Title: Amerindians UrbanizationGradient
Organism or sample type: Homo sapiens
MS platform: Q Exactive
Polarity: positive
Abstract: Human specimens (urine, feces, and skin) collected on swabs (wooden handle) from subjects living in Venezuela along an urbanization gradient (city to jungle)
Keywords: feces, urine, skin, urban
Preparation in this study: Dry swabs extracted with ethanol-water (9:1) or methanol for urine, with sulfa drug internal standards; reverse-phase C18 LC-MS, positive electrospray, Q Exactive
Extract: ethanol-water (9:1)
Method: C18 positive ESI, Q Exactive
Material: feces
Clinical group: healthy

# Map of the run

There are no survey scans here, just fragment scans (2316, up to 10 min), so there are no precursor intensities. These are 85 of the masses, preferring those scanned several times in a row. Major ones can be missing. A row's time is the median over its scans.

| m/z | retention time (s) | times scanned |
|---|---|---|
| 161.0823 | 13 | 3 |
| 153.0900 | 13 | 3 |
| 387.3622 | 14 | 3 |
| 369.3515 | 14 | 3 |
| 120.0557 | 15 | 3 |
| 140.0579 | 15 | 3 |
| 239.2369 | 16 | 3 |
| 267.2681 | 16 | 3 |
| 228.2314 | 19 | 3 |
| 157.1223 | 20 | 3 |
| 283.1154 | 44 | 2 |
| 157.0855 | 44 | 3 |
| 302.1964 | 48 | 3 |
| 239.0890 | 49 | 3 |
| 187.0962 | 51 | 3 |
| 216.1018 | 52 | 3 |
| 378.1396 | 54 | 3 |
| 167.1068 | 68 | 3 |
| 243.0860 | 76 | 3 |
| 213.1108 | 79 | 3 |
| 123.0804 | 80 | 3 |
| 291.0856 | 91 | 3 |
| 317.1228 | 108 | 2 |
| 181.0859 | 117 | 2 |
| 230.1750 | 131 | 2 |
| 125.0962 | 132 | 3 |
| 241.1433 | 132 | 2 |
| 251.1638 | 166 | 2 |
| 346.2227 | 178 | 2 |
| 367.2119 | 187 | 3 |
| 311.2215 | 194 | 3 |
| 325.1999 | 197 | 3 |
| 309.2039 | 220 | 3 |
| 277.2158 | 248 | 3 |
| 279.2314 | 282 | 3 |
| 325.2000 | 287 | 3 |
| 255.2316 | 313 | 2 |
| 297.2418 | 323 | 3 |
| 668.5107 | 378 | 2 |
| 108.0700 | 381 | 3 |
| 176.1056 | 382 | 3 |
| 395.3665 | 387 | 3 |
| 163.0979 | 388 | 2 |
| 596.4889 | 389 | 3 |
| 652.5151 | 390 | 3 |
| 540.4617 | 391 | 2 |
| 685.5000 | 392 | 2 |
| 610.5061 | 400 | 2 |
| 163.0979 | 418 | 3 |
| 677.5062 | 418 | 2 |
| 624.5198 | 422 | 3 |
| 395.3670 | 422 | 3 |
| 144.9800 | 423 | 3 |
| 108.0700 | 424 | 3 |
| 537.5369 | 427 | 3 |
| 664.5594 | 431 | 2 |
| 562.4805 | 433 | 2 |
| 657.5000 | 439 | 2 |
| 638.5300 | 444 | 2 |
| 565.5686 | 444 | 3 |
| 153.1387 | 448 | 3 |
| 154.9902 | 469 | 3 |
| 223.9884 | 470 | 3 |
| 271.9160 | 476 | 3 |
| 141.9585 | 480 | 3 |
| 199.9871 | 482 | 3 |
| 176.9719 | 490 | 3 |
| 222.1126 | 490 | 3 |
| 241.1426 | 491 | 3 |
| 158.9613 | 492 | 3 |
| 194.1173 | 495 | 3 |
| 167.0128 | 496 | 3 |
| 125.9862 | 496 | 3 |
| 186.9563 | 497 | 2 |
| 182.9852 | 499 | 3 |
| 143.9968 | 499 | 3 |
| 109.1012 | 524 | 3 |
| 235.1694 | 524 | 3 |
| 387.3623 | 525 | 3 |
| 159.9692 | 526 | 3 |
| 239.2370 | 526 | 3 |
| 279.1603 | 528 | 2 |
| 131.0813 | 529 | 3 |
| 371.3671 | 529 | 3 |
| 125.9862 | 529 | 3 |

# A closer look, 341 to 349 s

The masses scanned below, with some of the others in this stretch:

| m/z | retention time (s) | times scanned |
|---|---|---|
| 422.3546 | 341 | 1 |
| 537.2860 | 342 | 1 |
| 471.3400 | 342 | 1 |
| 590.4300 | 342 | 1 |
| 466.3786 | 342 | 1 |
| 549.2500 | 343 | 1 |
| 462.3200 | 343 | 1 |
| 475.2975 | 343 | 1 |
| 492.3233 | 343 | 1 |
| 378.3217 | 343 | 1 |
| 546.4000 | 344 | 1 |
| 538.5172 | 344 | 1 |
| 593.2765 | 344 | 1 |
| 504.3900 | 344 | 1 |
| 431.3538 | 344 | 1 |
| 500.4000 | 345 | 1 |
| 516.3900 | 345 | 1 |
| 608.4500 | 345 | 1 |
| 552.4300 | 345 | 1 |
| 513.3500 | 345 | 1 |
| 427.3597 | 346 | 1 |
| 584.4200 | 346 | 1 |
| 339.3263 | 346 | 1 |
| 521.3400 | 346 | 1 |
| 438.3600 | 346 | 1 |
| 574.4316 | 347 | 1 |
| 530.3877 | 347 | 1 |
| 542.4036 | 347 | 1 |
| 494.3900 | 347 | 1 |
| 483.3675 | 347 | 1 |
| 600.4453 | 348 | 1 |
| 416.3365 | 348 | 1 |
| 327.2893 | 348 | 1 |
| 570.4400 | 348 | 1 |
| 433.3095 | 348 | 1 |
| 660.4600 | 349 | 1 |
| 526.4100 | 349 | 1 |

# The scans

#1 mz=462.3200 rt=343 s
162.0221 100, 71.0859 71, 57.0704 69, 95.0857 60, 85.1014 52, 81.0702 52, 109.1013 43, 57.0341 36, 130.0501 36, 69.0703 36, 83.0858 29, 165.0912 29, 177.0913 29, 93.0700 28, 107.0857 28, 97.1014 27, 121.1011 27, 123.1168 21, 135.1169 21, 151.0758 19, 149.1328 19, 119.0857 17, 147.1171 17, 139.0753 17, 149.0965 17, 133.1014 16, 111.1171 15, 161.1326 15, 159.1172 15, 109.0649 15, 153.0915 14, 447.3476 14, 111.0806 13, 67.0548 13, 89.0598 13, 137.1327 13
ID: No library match. Formula: undetermined. Fragments with one fitting formula: 161.1326 C12H17+, 159.1172 C12H15+, 149.1328 C11H17+, 149.0965 C10H13O+, 137.1327 C10H17+, 130.0501 C5H8NO3+, 123.1168 C9H15+, 119.0857 C9H11+, 111.1171 C8H15+, 111.0806 C7H11O+, 109.1013 C8H13+, 107.0857 C8H11+, 97.1014 C7H13+, 95.0857 C7H11+, 93.0700 C7H9+, 89.0598 C4H9O2+, 85.1014 C6H13+, 83.0858 C6H11+, 81.0702 C6H9+, 71.0859 C5H11+, 69.0703 C5H9+, 67.0548 C5H7+, 57.0704 C4H9+, 57.0341 C3H5O+.

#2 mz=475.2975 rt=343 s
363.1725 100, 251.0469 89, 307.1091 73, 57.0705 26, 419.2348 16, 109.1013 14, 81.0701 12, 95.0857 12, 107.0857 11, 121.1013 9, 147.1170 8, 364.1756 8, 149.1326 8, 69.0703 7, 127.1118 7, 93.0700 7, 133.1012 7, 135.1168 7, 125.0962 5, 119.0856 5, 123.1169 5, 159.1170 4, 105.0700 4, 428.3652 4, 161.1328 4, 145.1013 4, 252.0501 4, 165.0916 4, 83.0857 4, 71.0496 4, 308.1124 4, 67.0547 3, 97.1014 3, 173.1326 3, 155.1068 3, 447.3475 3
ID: [M+H]+ of C28H43O4P; best candidate, uncertain: bis(2,4-ditert-butylphenyl) hydrogen phosphate, CC(C)(C)c1ccc(OP(=O)(O)Oc2ccc(C(C)(C)C)cc2C(C)(C)C)c(C(C)(C)C)c1. (p = 0.52). Likely class: Organic phosphoric acids and derivatives.
Annotated peaks:
- m/z 419.2348 C24H36O4P+ (C4H8 lost)
- m/z 363.1725 C20H28O4P+
- m/z 307.1091 C16H20O4P+
- m/z 251.0469 C12H12O4P+
- m/z 159.1170 C12H15+
- m/z 149.1326 C11H17+
- m/z 127.1118 C8H15O+
- m/z 123.1169 C9H15+
- m/z 119.0856 C9H11+
- m/z 109.1013 C8H13+
- m/z 107.0857 C8H11+
- m/z 105.0700 C8H9+
- m/z 95.0857 C7H11+
- m/z 93.0700 C7H9+
- m/z 81.0701 C6H9+
- m/z 69.0703 C5H9+
- m/z 57.0705 C4H9+
Chance of each structure for C28H43O4P [M+H]+:
- bis(2,4-ditert-butylphenyl) hydrogen phosphate, CC(C)(C)c1ccc(OP(=O)(O)Oc2ccc(C(C)(C)C)cc2C(C)(C)C)c(C(C)(C)C)c1 (0.52)
- something else (0.48)

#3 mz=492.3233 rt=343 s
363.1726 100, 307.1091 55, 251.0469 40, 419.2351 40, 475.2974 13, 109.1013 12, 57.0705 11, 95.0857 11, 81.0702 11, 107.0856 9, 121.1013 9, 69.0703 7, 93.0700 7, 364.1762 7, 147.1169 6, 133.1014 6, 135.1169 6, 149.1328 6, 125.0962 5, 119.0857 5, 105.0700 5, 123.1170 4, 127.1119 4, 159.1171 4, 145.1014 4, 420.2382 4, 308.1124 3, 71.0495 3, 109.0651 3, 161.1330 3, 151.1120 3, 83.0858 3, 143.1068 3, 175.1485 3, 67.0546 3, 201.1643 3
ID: Comes out with scan 2, and the two masses fit one molecule, C28H43O4P, as [M+H]+ there and [M+NH4]+ here. That would make the ion C28H47NO4P+.
Annotated peaks:
- m/z 475.2974 C28H44O4P+ (NH3 lost)
- m/z 419.2351 C24H36O4P+ (C4H11N lost)
- m/z 363.1726 C20H28O4P+
- m/z 307.1091 C16H20O4P+
- m/z 251.0469 C12H12O4P+
- m/z 149.1328 C11H17+
- m/z 123.1170 C9H15+
- m/z 119.0857 C9H11+
- m/z 109.1013 C8H13+
- m/z 107.0856 C8H11+
- m/z 105.0700 C8H9+
- m/z 95.0857 C7H11+
- m/z 93.0700 C7H9+
- m/z 81.0702 C6H9+
- m/z 69.0703 C5H9+
- m/z 57.0705 C4H9+
Chance of each structure for C28H43O4P [M+NH4]+:
- bis(2,4-ditert-butylphenyl) hydrogen phosphate, CC(C)(C)c1ccc(OP(=O)(O)Oc2ccc(C(C)(C)C)cc2C(C)(C)C)c(C(C)(C)C)c1 (0.41)
- something else (0.59)

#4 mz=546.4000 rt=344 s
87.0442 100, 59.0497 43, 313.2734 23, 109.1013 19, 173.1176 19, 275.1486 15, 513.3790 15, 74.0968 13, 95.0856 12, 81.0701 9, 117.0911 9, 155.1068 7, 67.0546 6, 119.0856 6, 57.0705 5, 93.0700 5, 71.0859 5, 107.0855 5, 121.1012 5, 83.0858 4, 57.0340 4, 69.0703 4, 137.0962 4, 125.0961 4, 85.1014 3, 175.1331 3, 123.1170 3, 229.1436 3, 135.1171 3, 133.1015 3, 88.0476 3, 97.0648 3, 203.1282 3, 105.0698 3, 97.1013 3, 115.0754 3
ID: Best ion formula, uncertain: C29H56NO8+. (p = 0.57).
Annotated peaks:
- m/z 313.2734 C19H37O3+
- m/z 275.1486 C13H23O6+
- m/z 173.1176 C9H17O3+
- m/z 155.1068 C9H15O2+
- m/z 119.0856 C9H11+
- m/z 117.0911 C6H13O2+
- m/z 109.1013 C8H13+
- m/z 107.0855 C8H11+
- m/z 95.0856 C7H11+
- m/z 93.0700 C7H9+
- m/z 87.0442 C4H7O2+
- m/z 83.0858 C6H11+
- m/z 81.0701 C6H9+
- m/z 74.0968 C4H12N+
- m/z 71.0859 C5H11+
- m/z 67.0546 C5H7+
- m/z 59.0497 C3H7O+
- m/z 57.0705 C4H9+
- m/z 57.0340 C3H5O+

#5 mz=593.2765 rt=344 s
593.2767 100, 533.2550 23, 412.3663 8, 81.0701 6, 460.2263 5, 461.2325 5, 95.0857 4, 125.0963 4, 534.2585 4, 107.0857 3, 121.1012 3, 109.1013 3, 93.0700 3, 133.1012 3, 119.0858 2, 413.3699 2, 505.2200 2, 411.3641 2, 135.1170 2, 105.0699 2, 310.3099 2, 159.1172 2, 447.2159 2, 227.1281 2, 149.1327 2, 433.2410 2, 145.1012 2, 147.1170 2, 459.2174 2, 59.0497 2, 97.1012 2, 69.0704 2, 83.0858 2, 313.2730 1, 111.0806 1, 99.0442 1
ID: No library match. Formula: undetermined. Neutral losses: C2H4O2 to 533.2550, C5H8O4 to 461.2325. Fragments with one fitting formula: 159.1172 C12H15+, 149.1327 C11H17+, 145.1012 C11H13+, 119.0858 C9H11+, 111.0806 C7H11O+, 109.1013 C8H13+, 107.0857 C8H11+, 105.0699 C8H9+, 97.1012 C7H13+, 95.0857 C7H11+, 93.0700 C7H9+, 83.0858 C6H11+, 81.0701 C6H9+, 69.0704 C5H9+, 59.0497 C3H7O+.

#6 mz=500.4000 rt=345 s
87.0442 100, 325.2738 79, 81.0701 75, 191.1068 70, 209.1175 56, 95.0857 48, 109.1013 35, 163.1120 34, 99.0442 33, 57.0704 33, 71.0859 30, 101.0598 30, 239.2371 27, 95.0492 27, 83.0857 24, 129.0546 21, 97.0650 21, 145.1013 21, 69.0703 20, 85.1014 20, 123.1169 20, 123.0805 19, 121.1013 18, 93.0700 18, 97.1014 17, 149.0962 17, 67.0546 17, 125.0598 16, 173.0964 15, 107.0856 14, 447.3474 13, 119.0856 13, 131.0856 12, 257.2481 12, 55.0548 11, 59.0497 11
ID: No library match. Formula: undetermined. Fragments with one fitting formula: 163.1120 C11H15O+, 145.1013 C11H13+, 131.0856 C10H11+, 123.1169 C9H15+, 119.0856 C9H11+, 109.1013 C8H13+, 107.0856 C8H11+, 101.0598 C5H9O2+, 99.0442 C5H7O2+, 97.1014 C7H13+, 97.0650 C6H9O+, 95.0857 C7H11+, 95.0492 C6H7O+, 93.0700 C7H9+, 87.0442 C4H7O2+, 85.1014 C6H13+, 83.0857 C6H11+, 81.0701 C6H9+, 71.0859 C5H11+, 69.0703 C5H9+, 67.0546 C5H7+, 59.0497 C3H7O+, 57.0704 C4H9+, 55.0548 C4H7+.

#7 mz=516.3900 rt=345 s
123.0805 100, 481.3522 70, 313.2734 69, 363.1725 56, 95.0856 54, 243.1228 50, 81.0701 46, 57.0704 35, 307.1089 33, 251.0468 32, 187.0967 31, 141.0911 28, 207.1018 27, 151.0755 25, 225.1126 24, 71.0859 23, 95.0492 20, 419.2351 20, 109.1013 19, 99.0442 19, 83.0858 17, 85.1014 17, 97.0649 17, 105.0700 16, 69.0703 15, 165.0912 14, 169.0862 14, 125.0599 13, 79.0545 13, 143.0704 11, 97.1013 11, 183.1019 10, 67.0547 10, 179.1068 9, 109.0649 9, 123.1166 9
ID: Best ion formula, uncertain: C28H54NO7+.
Annotated peaks:
- m/z 481.3522 C28H49O6+ (H2O + NH3 lost)
- m/z 313.2734 C19H37O3+
- m/z 243.1228 C12H19O5+
- m/z 225.1126 C12H17O4+
- m/z 207.1018 C12H15O3+
- m/z 187.0967 C9H15O4+
- m/z 183.1019 C10H15O3+
- m/z 179.1068 C11H15O2+
- m/z 169.0862 C9H13O3+
- m/z 165.0912 C10H13O2+
- m/z 151.0755 C9H11O2+
- m/z 143.0704 C7H11O3+
- m/z 141.0911 C8H13O2+
- m/z 125.0599 C7H9O2+
- m/z 123.1166 C9H15+
- m/z 109.1013 C8H13+
- m/z 109.0649 C7H9O+
- m/z 105.0700 C8H9+
- m/z 99.0442 C5H7O2+
- m/z 97.1013 C7H13+
- m/z 97.0649 C6H9O+
- m/z 95.0856 C7H11+
- m/z 95.0492 C6H7O+
- m/z 85.1014 C6H13+
- m/z 83.0858 C6H11+
- m/z 81.0701 C6H9+
- m/z 79.0545 C6H7+
- m/z 71.0859 C5H11+
- m/z 69.0703 C5H9+
- m/z 67.0547 C5H7+
- m/z 57.0704 C4H9+

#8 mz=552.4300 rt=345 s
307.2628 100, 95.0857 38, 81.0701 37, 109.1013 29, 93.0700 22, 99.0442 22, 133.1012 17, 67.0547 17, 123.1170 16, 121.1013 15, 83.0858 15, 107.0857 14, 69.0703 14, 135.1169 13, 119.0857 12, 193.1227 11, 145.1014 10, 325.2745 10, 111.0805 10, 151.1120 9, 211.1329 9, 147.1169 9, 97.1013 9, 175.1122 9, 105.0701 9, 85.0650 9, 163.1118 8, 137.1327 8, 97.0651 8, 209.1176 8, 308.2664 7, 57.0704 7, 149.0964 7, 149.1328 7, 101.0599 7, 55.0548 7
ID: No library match. Formula: undetermined. Fragments with one fitting formula: 151.1120 C10H15O+, 149.1328 C11H17+, 149.0964 C10H13O+, 145.1014 C11H13+, 137.1327 C10H17+, 123.1170 C9H15+, 119.0857 C9H11+, 109.1013 C8H13+, 107.0857 C8H11+, 105.0701 C8H9+, 101.0599 C5H9O2+, 99.0442 C5H7O2+, 97.1013 C7H13+, 97.0651 C6H9O+, 95.0857 C7H11+, 93.0700 C7H9+, 85.0650 C5H9O+, 83.0858 C6H11+, 81.0701 C6H9+, 69.0703 C5H9+, 67.0547 C5H7+, 57.0704 C4H9+, 55.0548 C4H7+.

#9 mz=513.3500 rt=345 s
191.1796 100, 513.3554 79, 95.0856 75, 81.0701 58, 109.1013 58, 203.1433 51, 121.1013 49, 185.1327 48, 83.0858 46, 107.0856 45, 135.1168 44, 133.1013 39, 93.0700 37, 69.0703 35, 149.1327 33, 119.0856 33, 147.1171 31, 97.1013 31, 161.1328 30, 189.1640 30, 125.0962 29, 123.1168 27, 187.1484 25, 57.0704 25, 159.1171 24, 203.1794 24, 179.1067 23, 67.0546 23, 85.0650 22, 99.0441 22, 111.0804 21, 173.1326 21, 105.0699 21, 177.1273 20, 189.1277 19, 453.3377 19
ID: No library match. Formula: undetermined. Fragments with one fitting formula: 173.1326 C13H17+, 161.1328 C12H17+, 159.1171 C12H15+, 149.1327 C11H17+, 123.1168 C9H15+, 119.0856 C9H11+, 109.1013 C8H13+, 107.0856 C8H11+, 105.0699 C8H9+, 97.1013 C7H13+, 95.0856 C7H11+, 93.0700 C7H9+, 85.0650 C5H9O+, 83.0858 C6H11+, 81.0701 C6H9+, 69.0703 C5H9+, 67.0546 C5H7+, 57.0704 C4H9+.

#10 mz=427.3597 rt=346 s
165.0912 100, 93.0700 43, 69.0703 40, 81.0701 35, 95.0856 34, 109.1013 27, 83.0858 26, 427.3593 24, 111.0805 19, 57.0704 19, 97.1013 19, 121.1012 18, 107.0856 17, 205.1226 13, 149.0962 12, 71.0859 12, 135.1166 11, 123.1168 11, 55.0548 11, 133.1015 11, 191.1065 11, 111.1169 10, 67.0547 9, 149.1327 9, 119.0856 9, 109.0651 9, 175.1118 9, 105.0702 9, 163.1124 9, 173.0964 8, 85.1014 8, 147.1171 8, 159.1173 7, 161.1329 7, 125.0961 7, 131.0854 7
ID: Ion C29H47O2+, likely [M+H]+ of C29H46O2; structure open. (p = 0.71).
Annotated peaks:
- m/z 427.3593 C29H47O2+ (precursor)
- m/z 205.1226 C13H17O2+
- m/z 191.1065 C12H15O2+
- m/z 175.1118 C12H15O+
- m/z 173.0964 C12H13O+
- m/z 165.0912 C10H13O2+
- m/z 163.1124 C11H15O+
- m/z 161.1329 C12H17+
- m/z 159.1173 C12H15+
- m/z 149.1327 C11H17+
- m/z 149.0962 C10H13O+
- m/z 131.0854 C10H11+
- m/z 123.1168 C9H15+
- m/z 119.0856 C9H11+
- m/z 111.1169 C8H15+
- m/z 111.0805 C7H11O+
- m/z 109.1013 C8H13+
- m/z 109.0651 C7H9O+
- m/z 107.0856 C8H11+
- m/z 105.0702 C8H9+
- m/z 97.1013 C7H13+
- m/z 95.0856 C7H11+
- m/z 93.0700 C7H9+
- m/z 85.1014 C6H13+
- m/z 83.0858 C6H11+
- m/z 81.0701 C6H9+
- m/z 71.0859 C5H11+
- m/z 69.0703 C5H9+
- m/z 67.0547 C5H7+
- m/z 57.0704 C4H9+
- m/z 55.0548 C4H7+
Chance of each structure for C29H46O2 [M+H]+:
- CC(C)=CCCC(C)=CCCC(C)CCCC1(C)CCc2c(C)c(O)c(C)c(C)c2O1 (0.44)
- something else (0.56)

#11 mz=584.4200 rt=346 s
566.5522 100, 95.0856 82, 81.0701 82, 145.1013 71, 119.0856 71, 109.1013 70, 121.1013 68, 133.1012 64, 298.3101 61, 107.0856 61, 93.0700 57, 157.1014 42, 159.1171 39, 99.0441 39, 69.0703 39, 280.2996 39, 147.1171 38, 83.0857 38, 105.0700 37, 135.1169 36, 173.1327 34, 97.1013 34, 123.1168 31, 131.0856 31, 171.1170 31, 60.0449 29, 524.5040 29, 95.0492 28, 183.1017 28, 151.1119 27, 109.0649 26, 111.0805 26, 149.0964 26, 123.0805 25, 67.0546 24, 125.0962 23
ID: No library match. Formula: undetermined. Fragments with one fitting formula: 173.1327 C13H17+, 171.1170 C13H15+, 159.1171 C12H15+, 157.1014 C12H13+, 151.1119 C10H15O+, 149.0964 C10H13O+, 145.1013 C11H13+, 131.0856 C10H11+, 123.1168 C9H15+, 119.0856 C9H11+, 109.1013 C8H13+, 109.0649 C7H9O+, 107.0856 C8H11+, 105.0700 C8H9+, 97.1013 C7H13+, 95.0856 C7H11+, 93.0700 C7H9+, 83.0857 C6H11+, 81.0701 C6H9+, 69.0703 C5H9+, 67.0546 C5H7+, 60.0449 C2H6NO+.

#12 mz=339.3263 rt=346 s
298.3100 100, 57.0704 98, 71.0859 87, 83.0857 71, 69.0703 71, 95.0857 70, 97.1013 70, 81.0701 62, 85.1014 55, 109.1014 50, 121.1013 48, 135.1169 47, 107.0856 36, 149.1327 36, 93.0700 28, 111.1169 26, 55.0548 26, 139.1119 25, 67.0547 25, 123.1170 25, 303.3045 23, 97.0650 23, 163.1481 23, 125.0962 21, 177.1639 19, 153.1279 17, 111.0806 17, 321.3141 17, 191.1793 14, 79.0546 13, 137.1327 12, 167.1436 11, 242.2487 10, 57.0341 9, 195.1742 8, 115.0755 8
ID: Composition C22H43O2+; not identified further. (p = 1.00). Likely class: Fatty Acyls.
Annotated peaks:
- m/z 321.3141 C22H41O+ (H2O lost)
- m/z 303.3045 C22H39+ (2 H2O lost)
- m/z 195.1742 C13H23O+
- m/z 177.1639 C13H21+
- m/z 167.1436 C11H19O+
- m/z 163.1481 C12H19+
- m/z 153.1279 C10H17O+
- m/z 149.1327 C11H17+
- m/z 139.1119 C9H15O+
- m/z 137.1327 C10H17+
- m/z 123.1170 C9H15+
- m/z 115.0755 C6H11O2+
- m/z 111.1169 C8H15+
- m/z 111.0806 C7H11O+
- m/z 109.1014 C8H13+
- m/z 107.0856 C8H11+
- m/z 97.1013 C7H13+
- m/z 97.0650 C6H9O+
- m/z 95.0857 C7H11+
- m/z 93.0700 C7H9+
- m/z 85.1014 C6H13+
- m/z 83.0857 C6H11+
- m/z 81.0701 C6H9+
- m/z 79.0546 C6H7+
- m/z 71.0859 C5H11+
- m/z 69.0703 C5H9+
- m/z 67.0547 C5H7+
- m/z 57.0704 C4H9+
- m/z 57.0341 C3H5O+
- m/z 55.0548 C4H7+

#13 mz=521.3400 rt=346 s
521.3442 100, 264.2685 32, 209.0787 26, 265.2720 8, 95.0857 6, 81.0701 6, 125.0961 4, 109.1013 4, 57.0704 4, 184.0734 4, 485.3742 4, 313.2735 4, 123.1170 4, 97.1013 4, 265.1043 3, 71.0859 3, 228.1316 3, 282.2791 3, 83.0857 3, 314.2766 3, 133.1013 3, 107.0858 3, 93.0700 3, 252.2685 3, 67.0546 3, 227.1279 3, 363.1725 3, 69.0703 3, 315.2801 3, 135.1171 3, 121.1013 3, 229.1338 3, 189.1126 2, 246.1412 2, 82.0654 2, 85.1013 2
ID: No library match. Formula: undetermined. Fragments with one fitting formula: 123.1170 C9H15+, 109.1013 C8H13+, 107.0858 C8H11+, 97.1013 C7H13+, 95.0857 C7H11+, 93.0700 C7H9+, 85.1013 C6H13+, 83.0857 C6H11+, 82.0654 C5H8N+, 81.0701 C6H9+, 71.0859 C5H11+, 69.0703 C5H9+, 67.0546 C5H7+, 57.0704 C4H9+.

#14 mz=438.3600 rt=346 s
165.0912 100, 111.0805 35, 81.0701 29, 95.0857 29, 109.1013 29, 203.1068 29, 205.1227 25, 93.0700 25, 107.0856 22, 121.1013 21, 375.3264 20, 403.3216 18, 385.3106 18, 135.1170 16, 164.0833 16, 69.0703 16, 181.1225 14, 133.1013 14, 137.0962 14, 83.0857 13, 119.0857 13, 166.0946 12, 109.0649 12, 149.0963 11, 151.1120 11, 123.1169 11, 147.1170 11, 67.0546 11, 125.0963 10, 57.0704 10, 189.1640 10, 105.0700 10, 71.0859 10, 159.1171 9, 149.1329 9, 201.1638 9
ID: Ion C26H48NO4+, likely [M+NH4]+ of C26H44O4; structure open. This scan alone may not settle the call. (p = 0.85).
Annotated peaks:
- m/z 403.3216 C26H43O3+ (H2O + NH3 lost)
- m/z 385.3106 C26H41O2+ (2 H2O + NH3 lost)
- m/z 375.3264 C25H43O2+ (CH5NO2 lost)
- m/z 205.1227 C13H17O2+
- m/z 203.1068 C13H15O2+
- m/z 201.1638 C15H21+
- m/z 189.1640 C14H21+
- m/z 181.1225 C11H17O2+
- m/z 165.0912 C10H13O2+
- m/z 164.0833 C10H12O2+•
- m/z 159.1171 C12H15+
- m/z 151.1120 C10H15O+
- m/z 149.1329 C11H17+
- m/z 149.0963 C10H13O+
- m/z 137.0962 C9H13O+
- m/z 123.1169 C9H15+
- m/z 119.0857 C9H11+
- m/z 111.0805 C7H11O+
- m/z 109.1013 C8H13+
- m/z 109.0649 C7H9O+
- m/z 107.0856 C8H11+
- m/z 105.0700 C8H9+
- m/z 95.0857 C7H11+
- m/z 93.0700 C7H9+
- m/z 83.0857 C6H11+
- m/z 81.0701 C6H9+
- m/z 71.0859 C5H11+
- m/z 69.0703 C5H9+
- m/z 67.0546 C5H7+
- m/z 57.0704 C4H9+

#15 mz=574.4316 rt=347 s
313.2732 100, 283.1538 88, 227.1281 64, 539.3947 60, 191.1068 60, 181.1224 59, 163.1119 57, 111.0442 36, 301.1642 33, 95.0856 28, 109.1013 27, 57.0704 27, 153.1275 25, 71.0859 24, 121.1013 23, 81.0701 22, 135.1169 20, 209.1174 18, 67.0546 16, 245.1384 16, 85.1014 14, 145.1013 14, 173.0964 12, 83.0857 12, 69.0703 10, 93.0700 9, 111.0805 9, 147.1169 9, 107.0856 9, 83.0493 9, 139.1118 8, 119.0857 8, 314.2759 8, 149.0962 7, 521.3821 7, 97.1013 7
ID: Best ion formula, uncertain: C31H60NO8+.
Annotated peaks:
- m/z 539.3947 C31H55O7+ (H2O + NH3 lost)
- m/z 521.3821 C31H53O6+ (2 H2O + NH3 lost)
- m/z 313.2732 C19H37O3+
- m/z 301.1642 C15H25O6+
- m/z 283.1538 C15H23O5+
- m/z 245.1384 C12H21O5+
- m/z 227.1281 C12H19O4+
- m/z 209.1174 C12H17O3+
- m/z 191.1068 C12H15O2+
- m/z 181.1224 C11H17O2+
- m/z 173.0964 C12H13O+
- m/z 163.1119 C11H15O+
- m/z 153.1275 C10H17O+
- m/z 149.0962 C10H13O+
- m/z 145.1013 C11H13+
- m/z 139.1118 C9H15O+
- m/z 119.0857 C9H11+
- m/z 111.0805 C7H11O+
- m/z 111.0442 C6H7O2+
- m/z 109.1013 C8H13+
- m/z 107.0856 C8H11+
- m/z 97.1013 C7H13+
- m/z 95.0856 C7H11+
- m/z 93.0700 C7H9+
- m/z 85.1014 C6H13+
- m/z 83.0857 C6H11+
- m/z 83.0493 C5H7O+
- m/z 81.0701 C6H9+
- m/z 71.0859 C5H11+
- m/z 69.0703 C5H9+
- m/z 67.0546 C5H7+
- m/z 57.0704 C4H9+

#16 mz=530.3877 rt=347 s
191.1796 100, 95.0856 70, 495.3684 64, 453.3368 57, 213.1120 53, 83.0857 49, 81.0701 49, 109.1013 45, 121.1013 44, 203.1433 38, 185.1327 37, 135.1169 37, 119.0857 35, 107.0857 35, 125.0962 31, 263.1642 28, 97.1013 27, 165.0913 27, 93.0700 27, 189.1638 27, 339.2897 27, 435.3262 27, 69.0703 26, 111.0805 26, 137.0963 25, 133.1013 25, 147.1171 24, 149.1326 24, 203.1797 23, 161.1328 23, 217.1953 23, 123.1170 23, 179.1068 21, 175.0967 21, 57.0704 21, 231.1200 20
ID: Best ion formula, uncertain: C32H52NO5+. (p = 0.56).
Annotated peaks:
- m/z 495.3684 C32H49NO3+•
- m/z 453.3368 C30H45O3+ (C2H7NO2 lost)
- m/z 435.3262 C30H43O2+
- m/z 339.2897 C21H39O3+
- m/z 263.1642 C16H23O3+
- m/z 217.1953 C16H25+
- m/z 213.1120 C11H17O4+
- m/z 203.1797 C15H23+
- m/z 203.1433 C14H19O+
- m/z 191.1796 C14H23+
- m/z 189.1638 C14H21+
- m/z 185.1327 C14H17+
- m/z 179.1068 C11H15O2+
- m/z 175.0967 C8H15O4+
- m/z 165.0913 C10H13O2+
- m/z 161.1328 C12H17+
- m/z 149.1326 C11H17+
- m/z 137.0963 C9H13O+
- m/z 123.1170 C9H15+
- m/z 119.0857 C9H11+
- m/z 111.0805 C7H11O+
- m/z 109.1013 C8H13+
- m/z 107.0857 C8H11+
- m/z 97.1013 C7H13+
- m/z 95.0856 C7H11+
- m/z 93.0700 C7H9+
- m/z 83.0857 C6H11+
- m/z 81.0701 C6H9+
- m/z 69.0703 C5H9+
- m/z 57.0704 C4H9+

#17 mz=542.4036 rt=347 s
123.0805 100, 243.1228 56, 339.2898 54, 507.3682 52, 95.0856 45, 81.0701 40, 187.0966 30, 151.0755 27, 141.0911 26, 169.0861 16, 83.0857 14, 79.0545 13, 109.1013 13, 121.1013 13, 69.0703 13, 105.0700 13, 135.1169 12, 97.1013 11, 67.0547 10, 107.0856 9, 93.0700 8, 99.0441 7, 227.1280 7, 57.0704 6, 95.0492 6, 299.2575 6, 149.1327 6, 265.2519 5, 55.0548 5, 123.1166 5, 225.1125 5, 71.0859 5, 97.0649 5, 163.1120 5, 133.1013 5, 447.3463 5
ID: Best ion formula, uncertain: C30H56NO7+.
Annotated peaks:
- m/z 507.3682 C30H51O6+ (H2O + NH3 lost)
- m/z 447.3463 C28H47O4+
- m/z 339.2898 C21H39O3+
- m/z 299.2575 C18H35O3+
- m/z 265.2519 C18H33O+
- m/z 243.1228 C12H19O5+
- m/z 227.1280 C12H19O4+
- m/z 225.1125 C12H17O4+
- m/z 187.0966 C9H15O4+
- m/z 169.0861 C9H13O3+
- m/z 163.1120 C11H15O+
- m/z 151.0755 C9H11O2+
- m/z 149.1327 C11H17+
- m/z 141.0911 C8H13O2+
- m/z 123.1166 C9H15+
- m/z 109.1013 C8H13+
- m/z 107.0856 C8H11+
- m/z 105.0700 C8H9+
- m/z 99.0441 C5H7O2+
- m/z 97.1013 C7H13+
- m/z 97.0649 C6H9O+
- m/z 95.0856 C7H11+
- m/z 95.0492 C6H7O+
- m/z 93.0700 C7H9+
- m/z 83.0857 C6H11+
- m/z 81.0701 C6H9+
- m/z 79.0545 C6H7+
- m/z 71.0859 C5H11+
- m/z 69.0703 C5H9+
- m/z 67.0547 C5H7+
- m/z 57.0704 C4H9+
- m/z 55.0548 C4H7+

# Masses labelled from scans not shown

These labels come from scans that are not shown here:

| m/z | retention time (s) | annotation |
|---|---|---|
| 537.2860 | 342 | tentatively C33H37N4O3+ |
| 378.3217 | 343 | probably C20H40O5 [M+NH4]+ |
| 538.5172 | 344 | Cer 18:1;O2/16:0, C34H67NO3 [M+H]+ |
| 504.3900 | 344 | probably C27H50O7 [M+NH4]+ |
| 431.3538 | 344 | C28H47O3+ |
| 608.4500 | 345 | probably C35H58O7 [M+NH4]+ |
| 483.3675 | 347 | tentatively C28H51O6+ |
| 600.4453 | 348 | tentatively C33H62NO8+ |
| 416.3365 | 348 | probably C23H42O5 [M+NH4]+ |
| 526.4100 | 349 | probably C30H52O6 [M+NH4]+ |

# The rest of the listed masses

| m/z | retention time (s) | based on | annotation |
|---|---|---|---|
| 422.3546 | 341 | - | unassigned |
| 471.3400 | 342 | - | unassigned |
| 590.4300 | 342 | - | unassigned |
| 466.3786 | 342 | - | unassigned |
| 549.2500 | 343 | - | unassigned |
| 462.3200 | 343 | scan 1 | unassigned |
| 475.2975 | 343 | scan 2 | tentatively bis(2,4-ditert-butylphenyl) hydrogen phosphate, C28H43O4P [M+H]+, usually a lab contaminant |
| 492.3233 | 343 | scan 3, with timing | probably [M+NH4]+ of the molecule that gives 475.2975 (C28H43O4P), usually a lab contaminant |
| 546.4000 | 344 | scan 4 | tentatively C29H56NO8+ |
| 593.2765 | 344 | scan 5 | unassigned |
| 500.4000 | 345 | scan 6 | unassigned |
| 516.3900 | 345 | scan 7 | tentatively C28H54NO7+ |
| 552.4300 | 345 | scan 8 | unassigned |
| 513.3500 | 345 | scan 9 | unassigned |
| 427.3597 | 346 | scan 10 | probably C29H46O2 [M+H]+ |
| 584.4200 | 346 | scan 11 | unassigned |
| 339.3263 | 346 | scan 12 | C22H43O2+ |
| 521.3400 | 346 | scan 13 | unassigned |
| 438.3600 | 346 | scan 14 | probably C26H44O4 [M+NH4]+ |
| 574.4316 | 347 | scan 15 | tentatively C31H60NO8+ |
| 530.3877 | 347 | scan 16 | tentatively C32H52NO5+ |
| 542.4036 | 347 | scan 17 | tentatively C30H56NO7+ |
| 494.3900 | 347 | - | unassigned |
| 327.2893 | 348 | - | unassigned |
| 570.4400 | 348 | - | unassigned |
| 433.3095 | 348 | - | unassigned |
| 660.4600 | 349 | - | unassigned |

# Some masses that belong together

- At 343 s, 2 masses probably come from one molecule, tentatively bis(2,4-ditert-butylphenyl) hydrogen phosphate (C28H43O4P), usually a lab contaminant: 475.2975 [M+H]+ and 492.3233 [M+NH4]+.